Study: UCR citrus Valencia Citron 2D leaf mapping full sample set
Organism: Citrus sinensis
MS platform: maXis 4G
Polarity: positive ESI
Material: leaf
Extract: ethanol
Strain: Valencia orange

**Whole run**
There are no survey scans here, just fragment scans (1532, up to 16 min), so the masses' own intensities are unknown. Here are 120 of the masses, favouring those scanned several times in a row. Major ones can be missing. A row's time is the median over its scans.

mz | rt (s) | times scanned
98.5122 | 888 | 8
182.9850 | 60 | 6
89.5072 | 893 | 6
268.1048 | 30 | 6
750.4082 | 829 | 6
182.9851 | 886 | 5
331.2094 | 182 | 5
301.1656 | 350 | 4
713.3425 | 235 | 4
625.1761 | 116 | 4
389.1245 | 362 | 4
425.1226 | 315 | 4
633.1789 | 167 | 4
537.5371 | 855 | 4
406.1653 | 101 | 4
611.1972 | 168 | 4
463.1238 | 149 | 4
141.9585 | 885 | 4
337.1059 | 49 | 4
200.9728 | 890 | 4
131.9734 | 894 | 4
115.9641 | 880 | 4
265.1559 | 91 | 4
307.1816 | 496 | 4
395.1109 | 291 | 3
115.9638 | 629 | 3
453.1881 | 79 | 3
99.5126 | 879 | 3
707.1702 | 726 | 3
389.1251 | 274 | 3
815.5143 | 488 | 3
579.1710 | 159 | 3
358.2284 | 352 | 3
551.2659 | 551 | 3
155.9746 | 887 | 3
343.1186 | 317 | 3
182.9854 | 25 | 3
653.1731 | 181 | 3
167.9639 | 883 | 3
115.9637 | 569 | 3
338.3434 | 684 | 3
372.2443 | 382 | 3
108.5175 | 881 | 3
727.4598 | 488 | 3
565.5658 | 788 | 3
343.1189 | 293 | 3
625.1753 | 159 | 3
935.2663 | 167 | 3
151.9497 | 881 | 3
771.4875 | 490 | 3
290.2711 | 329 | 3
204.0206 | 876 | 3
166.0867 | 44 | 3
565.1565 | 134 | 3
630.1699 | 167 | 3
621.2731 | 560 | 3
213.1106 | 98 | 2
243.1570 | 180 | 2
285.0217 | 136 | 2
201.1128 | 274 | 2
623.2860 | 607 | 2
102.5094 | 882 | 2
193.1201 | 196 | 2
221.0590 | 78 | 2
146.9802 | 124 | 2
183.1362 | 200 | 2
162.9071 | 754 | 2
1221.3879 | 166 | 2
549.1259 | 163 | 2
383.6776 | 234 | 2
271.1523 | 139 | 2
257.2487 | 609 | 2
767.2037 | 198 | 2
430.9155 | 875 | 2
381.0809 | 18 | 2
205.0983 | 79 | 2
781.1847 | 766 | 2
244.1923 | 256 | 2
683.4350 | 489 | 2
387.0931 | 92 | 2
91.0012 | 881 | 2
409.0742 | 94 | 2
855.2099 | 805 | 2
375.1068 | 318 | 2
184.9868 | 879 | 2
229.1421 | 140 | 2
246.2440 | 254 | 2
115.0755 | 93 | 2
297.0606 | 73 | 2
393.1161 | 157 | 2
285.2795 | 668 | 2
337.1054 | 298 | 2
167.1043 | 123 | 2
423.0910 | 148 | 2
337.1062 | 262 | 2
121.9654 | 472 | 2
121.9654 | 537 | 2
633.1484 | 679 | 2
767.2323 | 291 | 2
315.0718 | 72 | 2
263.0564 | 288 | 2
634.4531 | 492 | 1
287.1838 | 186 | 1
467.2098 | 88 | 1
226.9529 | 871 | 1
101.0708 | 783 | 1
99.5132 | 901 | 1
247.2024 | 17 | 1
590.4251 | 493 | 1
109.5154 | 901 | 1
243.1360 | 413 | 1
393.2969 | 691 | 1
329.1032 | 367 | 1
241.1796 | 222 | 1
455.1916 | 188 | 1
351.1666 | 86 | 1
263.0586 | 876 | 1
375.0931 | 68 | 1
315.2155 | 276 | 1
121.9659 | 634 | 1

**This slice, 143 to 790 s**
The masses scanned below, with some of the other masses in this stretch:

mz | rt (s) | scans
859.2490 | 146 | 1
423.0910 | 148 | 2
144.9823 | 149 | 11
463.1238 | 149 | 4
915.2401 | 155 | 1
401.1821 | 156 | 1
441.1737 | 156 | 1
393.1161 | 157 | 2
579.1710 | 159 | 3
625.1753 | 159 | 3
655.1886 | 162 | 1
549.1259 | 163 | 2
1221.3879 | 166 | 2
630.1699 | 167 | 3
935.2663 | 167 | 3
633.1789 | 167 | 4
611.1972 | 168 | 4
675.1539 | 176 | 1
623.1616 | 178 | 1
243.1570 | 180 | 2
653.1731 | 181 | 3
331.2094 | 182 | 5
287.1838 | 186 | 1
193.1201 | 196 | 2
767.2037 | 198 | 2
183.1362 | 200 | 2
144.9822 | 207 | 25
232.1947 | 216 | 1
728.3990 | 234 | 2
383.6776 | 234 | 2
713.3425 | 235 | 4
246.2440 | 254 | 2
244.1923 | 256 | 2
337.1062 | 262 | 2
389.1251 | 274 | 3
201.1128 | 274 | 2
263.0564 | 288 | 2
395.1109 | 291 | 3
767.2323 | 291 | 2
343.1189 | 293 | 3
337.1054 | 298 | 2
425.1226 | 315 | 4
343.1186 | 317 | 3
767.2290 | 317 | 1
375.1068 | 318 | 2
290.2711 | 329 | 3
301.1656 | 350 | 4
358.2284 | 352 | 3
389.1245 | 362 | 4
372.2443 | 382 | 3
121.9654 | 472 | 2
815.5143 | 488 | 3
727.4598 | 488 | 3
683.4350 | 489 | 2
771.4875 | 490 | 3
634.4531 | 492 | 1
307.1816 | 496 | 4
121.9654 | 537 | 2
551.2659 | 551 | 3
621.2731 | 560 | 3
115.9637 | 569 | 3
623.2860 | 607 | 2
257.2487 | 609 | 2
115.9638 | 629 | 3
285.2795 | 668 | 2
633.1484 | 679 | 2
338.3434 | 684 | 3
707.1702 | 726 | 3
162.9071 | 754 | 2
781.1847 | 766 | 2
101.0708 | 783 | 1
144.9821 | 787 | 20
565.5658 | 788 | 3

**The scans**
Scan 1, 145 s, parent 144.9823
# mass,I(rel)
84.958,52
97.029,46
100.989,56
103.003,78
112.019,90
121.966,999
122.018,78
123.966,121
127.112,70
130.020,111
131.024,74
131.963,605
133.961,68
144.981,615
Reads as inorganic or metal-containing ion.

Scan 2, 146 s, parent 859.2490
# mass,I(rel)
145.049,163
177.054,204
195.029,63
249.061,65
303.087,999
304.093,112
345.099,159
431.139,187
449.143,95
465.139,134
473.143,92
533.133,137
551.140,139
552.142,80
Likely formula C37H46O23 ([M+H]+, ion C37H47O23+).
Fragment ions: 145.049 C6H9O4+ | 177.054 C10H9O3+ | 195.029 C9H7O5+ | 249.061 C9H13O8+ | 303.087 C16H15O6+ | 345.099 C11H21O12+ | 449.143 C22H25O10+ | 465.139 C22H25O11+ | 473.143 C24H25O10+ | 533.133 C18H29O18+

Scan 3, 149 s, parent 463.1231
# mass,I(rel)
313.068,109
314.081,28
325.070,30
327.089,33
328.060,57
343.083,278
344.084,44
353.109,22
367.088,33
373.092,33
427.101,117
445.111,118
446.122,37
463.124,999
Ion formula C22H23O11+; adduct and structure open. Likely class: Flavonoids.
Fragment ions: 313.068 C17H13O6+ | 325.070 C18H13O6+ | 343.083 C18H15O7+ | 373.092 C19H17O8+ (loss of C3H6O3) | 427.101 C22H19O9+ (loss of 2 H2O) | 445.111 C22H21O10+ (loss of H2O) | 463.124 precursor

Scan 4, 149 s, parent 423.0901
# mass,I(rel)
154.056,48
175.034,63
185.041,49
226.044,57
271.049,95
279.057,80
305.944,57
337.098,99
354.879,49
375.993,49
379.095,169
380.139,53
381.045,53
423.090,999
Tentative composition C17H20NaO11+. This scan alone may not settle the call.

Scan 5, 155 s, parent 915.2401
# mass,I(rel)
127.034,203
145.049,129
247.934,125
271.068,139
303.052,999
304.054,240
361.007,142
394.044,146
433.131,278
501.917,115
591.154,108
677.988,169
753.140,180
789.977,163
Tentative composition C39H47O25+.
Fragment ions: 145.049 C6H9O4+ | 303.052 C8H15O12+ | 433.131 C18H25O12+ | 591.154 C24H31O17+

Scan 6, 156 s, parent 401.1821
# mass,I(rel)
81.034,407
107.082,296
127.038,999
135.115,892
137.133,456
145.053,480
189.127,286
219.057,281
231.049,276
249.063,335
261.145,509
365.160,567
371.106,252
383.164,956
Tentative composition C19H29O9+. This scan alone may not settle the call. Some main peaks are unassigned, so the spectrum may be mixed.

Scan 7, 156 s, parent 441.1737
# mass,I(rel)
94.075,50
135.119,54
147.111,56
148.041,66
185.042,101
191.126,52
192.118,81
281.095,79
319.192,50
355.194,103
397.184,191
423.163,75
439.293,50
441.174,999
Tentative composition C19H30NaO10+. This scan alone may not settle the call.

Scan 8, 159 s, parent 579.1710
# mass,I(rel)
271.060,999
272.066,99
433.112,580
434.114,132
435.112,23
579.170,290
[M+H]+ of C27H30O14; a weak lead is Isorhoifolin, CC1OC(OCC2OC(Oc3cc(O)c4c(=O)cc(-c5ccc(O)cc5)oc4c3)C(O)C(O)C2O)C(O)C(O)C1O or something close to it.
Fragment ions: 271.060 C15H11O5+ | 433.112 C21H21O10+ | 579.170 precursor

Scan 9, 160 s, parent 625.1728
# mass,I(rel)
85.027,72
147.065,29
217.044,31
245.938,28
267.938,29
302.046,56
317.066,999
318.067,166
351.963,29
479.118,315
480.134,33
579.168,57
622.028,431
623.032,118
Ion formula C28H33O16+; adduct and structure open. Likely class: Flavonoids.
Fragment ions: 85.027 C4H5O2+ | 317.066 C16H13O7+ | 479.118 C22H23O12+ | 579.168 C27H31O14+ (loss of CH2O2)

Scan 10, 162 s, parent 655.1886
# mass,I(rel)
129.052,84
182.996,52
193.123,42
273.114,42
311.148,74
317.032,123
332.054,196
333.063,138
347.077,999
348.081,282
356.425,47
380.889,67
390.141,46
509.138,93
Ion formula C29H35O17+; adduct and structure open. Likely class: Flavonoids.
Fragment ions: 193.123 C12H17O2+ | 311.148 C16H23O6+ | 317.032 C8H13O13+ | 333.063 C9H17O13+ | 347.077 C17H15O8+ | 509.138 C27H25O10+

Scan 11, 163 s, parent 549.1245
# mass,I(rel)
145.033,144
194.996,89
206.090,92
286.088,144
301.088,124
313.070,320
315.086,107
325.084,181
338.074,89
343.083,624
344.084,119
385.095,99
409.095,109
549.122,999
Tentative composition C25H25O14+.
Fragment ions: 301.088 C13H17O8+ | 313.070 C17H13O6+ | 315.086 C17H15O6+ | 325.084 C22H13O3+ | 343.083 C18H15O7+ | 549.122 precursor

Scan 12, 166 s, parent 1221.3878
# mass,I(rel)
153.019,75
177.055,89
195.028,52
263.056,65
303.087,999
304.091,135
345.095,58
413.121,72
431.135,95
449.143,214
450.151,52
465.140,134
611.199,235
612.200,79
Ion formula C56H69O30+; adduct and structure open. Likely class: Flavonoids.
Fragment ions: 153.019 C7H5O4+ | 177.055 C10H9O3+ | 195.028 C9H7O5+ | 263.056 C13H11O6+ | 303.087 C16H15O6+ | 345.095 C18H17O7+ | 413.121 C22H21O8+ | 449.143 C22H25O10+

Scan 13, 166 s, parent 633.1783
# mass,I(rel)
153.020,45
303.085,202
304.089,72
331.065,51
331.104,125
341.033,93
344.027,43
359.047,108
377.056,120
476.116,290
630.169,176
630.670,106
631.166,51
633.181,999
[M+Na]+ of C28H34O15; probably COc1cc(C2CC(=O)c3c(O)cc(OC4OC(CO)C(O)C(O)C4OC4OC(C)C(O)C(O)C4O)cc3O2)ccc1O or a near isomer.
Fragment ions: 331.104 C14H19O9+ | 359.047 C10H15O14+ | 377.056 C10H17O15+ | 633.181 precursor

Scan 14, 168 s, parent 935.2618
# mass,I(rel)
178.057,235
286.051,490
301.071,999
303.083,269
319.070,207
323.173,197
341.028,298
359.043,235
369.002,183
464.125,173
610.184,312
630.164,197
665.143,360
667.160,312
Tentative composition C39H51O26+.
Fragment ions: 301.071 C16H13O6+ | 341.028 C17H9O8+ | 359.043 C10H15O14+ | 665.143 C22H33O23+
Ranked candidates for C39H50O26 [M+H]+: CC1OC(OC2C(O)C(CO)OC(OCC3OC(Oc4c(-c5ccc(O)c(O)c5)oc5cc(O)cc(O)c5c4=O)C(O)C(O)C3O)C2O)C(O)C(OC2OC(CO)C(O)C(O)C2O)C1O: 0.07 | COc1c(O)cc2c(=O)c(-c3ccccc3OC3OC(CO)C(O)(C4OCC(O)C(O)C4O)C(O)(OC4OC(CO)C(O)C(O)C4O)C3O)coc2c1OC1OC(CO)C(O)C(O)C1O: 0.07 | CC1OC(OCC2OC(OC3C(OC4C(Oc5c(-c6ccc(O)c(O)c6)oc6cc(O)cc(O)c6c5=O)OC(CO)C(O)C4O)OC(CO)C(O)C3O)C(O)C(O)C2O)C(O)C(O)C1O: 0.07 | CC1OC(OCC2OC(Oc3c(-c4ccc(O)c(O)c4)oc4cc(OC5OC(CO)C(O)C(O)C5OC5OC(CO)C(O)C(O)C5O)cc(O)c4c3=O)C(O)C(O)C2O)C(O)C(O)C1O: 0.05 | something else: 0.74

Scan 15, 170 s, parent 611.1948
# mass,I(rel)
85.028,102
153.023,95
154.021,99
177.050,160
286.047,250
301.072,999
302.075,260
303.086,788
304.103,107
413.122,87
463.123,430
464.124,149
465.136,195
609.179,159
Comes out with scan 13, and together they fit one molecule, C28H34O15, as [M+Na]+ there and [M+H]+ here. Without that clue: [M+H]+ of C28H34O15; probably Hesperidin, COc1ccc(C2CC(=O)c3c(O)cc(OC4OC(COC5OC(C)C(O)C(O)C5O)C(O)C(O)C4O)cc3O2)cc1O or a near isomer. Likely class: Flavonoids.
Fragment ions: 85.028 C4H5O2+ | 301.072 C16H13O6+ | 303.086 C16H15O6+ | 413.122 C22H21O8+ | 463.123 C22H23O11+ | 465.136 C22H25O11+
Ranked candidates for C28H34O15 [M+H]+: Hesperidin, COc1ccc(C2CC(=O)c3c(O)cc(OC4OC(COC5OC(C)C(O)C(O)C5O)C(O)C(O)C4O)cc3O2)cc1O: 0.34 | Neohesperidin, COc1ccc(C2CC(=O)c3c(O)cc(OC4OC(CO)C(O)C(O)C4OC4OC(C)C(O)C(O)C4O)cc3O2)cc1O: 0.04 | Clematin, COc1cc(C2CC(=O)c3c(O)cc(OC4OC(COC5OC(C)C(O)C(O)C5O)C(O)C(O)C4O)cc3O2)ccc1O: 0.04 | COc1ccc(C=CC(=O)c2c(O)cc(OC3OC(CO)C(O)C(O)C3OC3OC(C)C(O)C(O)C3O)cc2O)cc1O: 0.04 | something else: 0.54

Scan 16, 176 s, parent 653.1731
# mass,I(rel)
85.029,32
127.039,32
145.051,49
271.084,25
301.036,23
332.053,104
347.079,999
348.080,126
Ion formula C29H33O17+; adduct and structure open.
Fragment ions: 347.079 C10H19O13+

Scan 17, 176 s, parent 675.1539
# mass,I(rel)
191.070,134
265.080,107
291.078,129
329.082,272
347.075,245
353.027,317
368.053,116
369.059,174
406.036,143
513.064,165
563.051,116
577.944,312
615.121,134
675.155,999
Likely formula C29H32O17 ([M+Na]+, ion C29H32NaO17+).
Fragment ions: 191.070 C11H11O3+ | 513.064 C22H18NaO13+ | 675.155 precursor
Ranked candidates for C29H32O17 [M+Na]+: COc1cc(-c2oc3c(OC)c(O)cc(O)c3c(=O)c2OC2OC(COC(=O)CC(C)(O)CC(=O)O)C(O)C(O)C2O)ccc1O: 0.44 | COc1c(OC2OC(COC(=O)CC(C)(O)CC(=O)O)C(O)C(O)C2O)c(OC)c2oc(-c3ccc(O)c(O)c3)cc(=O)c2c1O (in silico): 0.05 | something else: 0.51

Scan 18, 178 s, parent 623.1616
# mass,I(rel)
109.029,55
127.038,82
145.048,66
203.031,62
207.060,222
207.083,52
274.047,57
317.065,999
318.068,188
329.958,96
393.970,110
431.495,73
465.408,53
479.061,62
Ion formula C28H31O16+; adduct and structure open.
Fragment ions: 109.029 C6H5O2+ | 127.038 C6H7O3+ | 145.048 C6H9O4+ | 317.065 C16H13O7+

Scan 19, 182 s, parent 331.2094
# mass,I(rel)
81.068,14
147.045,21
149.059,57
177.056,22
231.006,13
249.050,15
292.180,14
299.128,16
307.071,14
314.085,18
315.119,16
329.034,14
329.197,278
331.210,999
Ion formula C15H32NaO6+; adduct and structure open. This ion alone may not settle the call.

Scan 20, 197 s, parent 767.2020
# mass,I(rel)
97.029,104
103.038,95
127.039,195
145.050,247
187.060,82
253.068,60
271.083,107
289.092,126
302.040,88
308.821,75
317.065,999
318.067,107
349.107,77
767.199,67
Likely formula C34H38O20 ([M+H]+, ion C34H39O20+).
Fragment ions: 97.029 C5H5O2+ | 103.038 C4H7O3+ | 127.039 C6H7O3+ | 145.050 C6H9O4+ | 187.060 C8H11O5+ | 289.092 C12H17O8+ | 317.065 C16H13O7+ | 349.107 C21H17O5+ | 767.199 precursor
Ranked candidates for C34H38O20 [M+H]+: COc1cc(-c2oc3cc(O)cc(O)c3c(=O)c2OC2OC(COC(=O)CC(C)(O)CC(=O)O)C(O)C(O)C2OC2OC(C)C(=O)C(O)C2O)ccc1O (in silico): 0.11 | something else: 0.89

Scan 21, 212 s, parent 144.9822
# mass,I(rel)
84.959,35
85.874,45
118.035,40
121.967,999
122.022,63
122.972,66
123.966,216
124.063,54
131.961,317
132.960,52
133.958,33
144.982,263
Reads as inorganic or metal-containing ion.

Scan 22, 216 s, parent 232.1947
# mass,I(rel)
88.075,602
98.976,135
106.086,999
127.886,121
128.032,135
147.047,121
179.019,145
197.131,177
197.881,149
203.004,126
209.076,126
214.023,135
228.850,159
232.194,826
Formula: undetermined. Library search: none.

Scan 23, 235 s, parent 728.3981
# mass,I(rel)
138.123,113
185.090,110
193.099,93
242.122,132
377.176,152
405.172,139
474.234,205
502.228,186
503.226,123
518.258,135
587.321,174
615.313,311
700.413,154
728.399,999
Tentative composition C36H54N7O9+.
Fragment ions: 193.099 C15H13+ | 728.399 precursor
Ranked candidates for C36H53N7O9 [M+H]+: CC(C)CC1NC(=O)C(Cc2ccc(O)cc2)NC(=O)CNC(=O)C(CO)NC(=O)C2CCCN2C(=O)C2CCCN2C(=O)C(CC(C)C)NC1=O: 0.20 | Citrusin III, CC(C)CC1NC(=O)C2CCCN2C(=O)C(CO)NC(=O)CNC(=O)C(Cc2ccc(O)cc2)NC(=O)C2CCCN2C(=O)C(CC(C)C)NC1=O: 0.04 | something else: 0.76

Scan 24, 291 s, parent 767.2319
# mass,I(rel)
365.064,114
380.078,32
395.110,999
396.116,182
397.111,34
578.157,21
Ion formula C40H40NaO14+; adduct and structure open. Likely class: Flavonoids.

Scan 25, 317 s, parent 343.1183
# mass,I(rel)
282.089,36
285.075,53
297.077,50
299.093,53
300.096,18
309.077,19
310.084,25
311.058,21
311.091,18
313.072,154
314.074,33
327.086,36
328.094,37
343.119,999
Level 2: Scutellarein tetramethyl ether | C19H18O6 | [M+H]+ | COc1ccc(-c2cc(=O)c3c(OC)c(OC)c(OC)cc3o2)cc1 Isomers are not excluded. Compound class: Flavonoids.
Fragment ions: 285.075 C16H13O5+ (loss of C3H6O) | 297.077 C17H13O5+ (loss of C2H6O) | 299.093 C17H15O5+ (loss of C2H4O) | 309.077 C18H13O5+ | 311.091 C18H15O5+ (loss of CH4O) | 313.072 C17H13O6+ (loss of C2H6) | 327.086 C18H15O6+ (loss of CH4) | 343.119 precursor

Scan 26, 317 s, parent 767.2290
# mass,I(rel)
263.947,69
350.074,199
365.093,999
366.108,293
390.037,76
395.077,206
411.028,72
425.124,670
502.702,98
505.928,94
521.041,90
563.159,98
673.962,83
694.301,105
Ion formula C40H40NaO14+; adduct and structure open.
Ranked candidates for C20H20O7 [2M+Na]+: Tangeritin, COc1ccc(-c2cc(=O)c3c(OC)c(OC)c(OC)c(OC)c3o2)cc1: 0.17 | something else: 0.83

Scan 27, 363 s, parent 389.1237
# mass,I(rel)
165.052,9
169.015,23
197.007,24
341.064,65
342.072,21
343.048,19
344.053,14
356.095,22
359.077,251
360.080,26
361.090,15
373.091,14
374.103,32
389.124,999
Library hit: 5-Demethylnobiletin; C20H20O8; [M+H]+; COc1ccc(-c2cc(=O)c3c(O)c(OC)c(OC)c(OC)c3o2)cc1OC. Belongs to Phenylpropanoids and polyketides > Flavonoids.
Fragment ions: 197.007 C8H5O6+ | 341.064 C18H13O7+ | 359.077 C18H15O8+ (loss of C2H6) | 373.091 C19H17O8+ (loss of CH4) | 389.124 precursor

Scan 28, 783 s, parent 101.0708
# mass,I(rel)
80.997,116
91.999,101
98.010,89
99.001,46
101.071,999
Tentative composition C4H9N2O+.

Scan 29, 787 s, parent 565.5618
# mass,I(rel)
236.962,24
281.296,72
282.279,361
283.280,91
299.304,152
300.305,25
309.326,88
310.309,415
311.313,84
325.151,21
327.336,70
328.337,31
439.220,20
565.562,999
[M+H]+ of C36H72N2O2; probably N-[2-(hexadecanoylamino)ethyl]octadecanamide, CCCCCCCCCCCCCCCCCC(=O)NCCNC(=O)CCCCCCCCCCCCCCC or a near isomer.
Fragment ions: 281.296 C18H37N2+ | 282.279 C18H36NO+ | 299.304 C18H39N2O+ | 309.326 C20H41N2+ | 310.309 C20H40NO+ | 327.336 C20H43N2O+ | 565.562 precursor

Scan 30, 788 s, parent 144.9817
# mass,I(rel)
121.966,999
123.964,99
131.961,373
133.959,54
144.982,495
Reads as inorganic or metal-containing ion.

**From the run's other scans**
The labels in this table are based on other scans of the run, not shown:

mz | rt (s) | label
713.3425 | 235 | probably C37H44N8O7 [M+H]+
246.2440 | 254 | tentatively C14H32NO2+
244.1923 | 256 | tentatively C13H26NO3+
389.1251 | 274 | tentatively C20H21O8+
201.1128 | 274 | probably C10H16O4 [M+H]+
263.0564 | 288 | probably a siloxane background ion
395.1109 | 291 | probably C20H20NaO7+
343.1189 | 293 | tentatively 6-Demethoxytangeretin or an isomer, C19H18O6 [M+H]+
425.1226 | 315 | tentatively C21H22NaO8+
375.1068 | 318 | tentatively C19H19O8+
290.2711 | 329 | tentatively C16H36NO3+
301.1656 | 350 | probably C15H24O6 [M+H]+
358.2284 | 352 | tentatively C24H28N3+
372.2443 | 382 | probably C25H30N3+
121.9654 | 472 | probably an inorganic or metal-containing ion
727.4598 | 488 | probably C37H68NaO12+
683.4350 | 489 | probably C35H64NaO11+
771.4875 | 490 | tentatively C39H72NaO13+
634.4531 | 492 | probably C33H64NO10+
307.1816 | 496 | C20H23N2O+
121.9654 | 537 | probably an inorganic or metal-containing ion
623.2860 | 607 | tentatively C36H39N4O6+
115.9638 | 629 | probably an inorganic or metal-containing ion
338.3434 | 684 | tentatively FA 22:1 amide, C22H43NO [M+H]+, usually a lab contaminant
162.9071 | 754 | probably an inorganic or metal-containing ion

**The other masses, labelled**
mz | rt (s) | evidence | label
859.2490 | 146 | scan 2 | probably C37H46O23 [M+H]+
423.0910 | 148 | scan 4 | tentatively C17H20NaO11+
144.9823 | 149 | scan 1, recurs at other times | probably an inorganic or metal-containing ion (perhaps background, or a peak's tail)
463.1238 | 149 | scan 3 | C22H23O11+
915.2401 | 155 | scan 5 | tentatively C39H47O25+
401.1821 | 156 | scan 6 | tentatively C19H29O9+ (the spectrum may be mixed)
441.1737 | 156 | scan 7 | tentatively C19H30NaO10+
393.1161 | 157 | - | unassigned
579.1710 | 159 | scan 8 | tentatively Isorhoifolin or an isomer, C27H30O14 [M+H]+
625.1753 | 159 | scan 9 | C28H33O16+
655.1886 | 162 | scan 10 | C29H35O17+
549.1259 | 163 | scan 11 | tentatively C25H25O14+
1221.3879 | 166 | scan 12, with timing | probably [2M+H]+ of the molecule that gives 611.1972 (likely Hesperidin or an isomer)
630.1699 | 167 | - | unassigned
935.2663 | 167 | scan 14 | tentatively C39H51O26+
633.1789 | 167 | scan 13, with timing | likely COc1cc(C2CC(=O)c3c(O)cc(OC4OC(CO)C(O)C(O)C4OC4OC(C)C(O)C(O)C4O)cc3O2)ccc1O or an isomer, C28H34O15 [M+Na]+, though it may just be [M+Na]+ of the molecule that gives 611.1972 (likely Hesperidin or an isomer)
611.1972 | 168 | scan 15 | likely Hesperidin or an isomer, C28H34O15 [M+H]+
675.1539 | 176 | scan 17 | probably C29H32O17 [M+Na]+
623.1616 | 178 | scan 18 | C28H31O16+
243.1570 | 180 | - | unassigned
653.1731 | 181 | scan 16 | C29H33O17+
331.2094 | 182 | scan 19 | probably C15H32NaO6+
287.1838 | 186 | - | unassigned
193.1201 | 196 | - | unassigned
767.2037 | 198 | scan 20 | probably C34H38O20 [M+H]+
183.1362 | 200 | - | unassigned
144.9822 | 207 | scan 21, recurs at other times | probably an inorganic or metal-containing ion (perhaps background, or a peak's tail)
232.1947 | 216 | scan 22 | unassigned
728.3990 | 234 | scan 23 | tentatively C36H54N7O9+
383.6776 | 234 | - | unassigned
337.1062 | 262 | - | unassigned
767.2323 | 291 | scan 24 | C40H40NaO14+
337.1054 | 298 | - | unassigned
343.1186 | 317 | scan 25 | putatively Scutellarein tetramethyl ether, C19H18O6 [M+H]+
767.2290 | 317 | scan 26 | C40H40NaO14+
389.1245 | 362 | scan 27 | putatively 5-Demethylnobiletin, C20H20O8 [M+H]+
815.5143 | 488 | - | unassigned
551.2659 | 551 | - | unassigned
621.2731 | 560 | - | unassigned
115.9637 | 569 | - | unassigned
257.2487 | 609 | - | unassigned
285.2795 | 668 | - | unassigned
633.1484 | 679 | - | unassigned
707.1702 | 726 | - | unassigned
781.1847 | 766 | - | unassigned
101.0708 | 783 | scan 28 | tentatively C4H9N2O+
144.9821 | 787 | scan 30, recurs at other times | probably an inorganic or metal-containing ion (perhaps background, or a peak's tail)
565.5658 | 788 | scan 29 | likely N-[2-(hexadecanoylamino)ethyl]octadecanamide or an isomer, C36H72N2O2 [M+H]+, usually a lab contaminant

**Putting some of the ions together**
- At 168 s, 2 masses probably come from one molecule, likely Hesperidin or an isomer (C28H34O15): 611.1972 [M+H]+ and 1221.3879 [2M+H]+.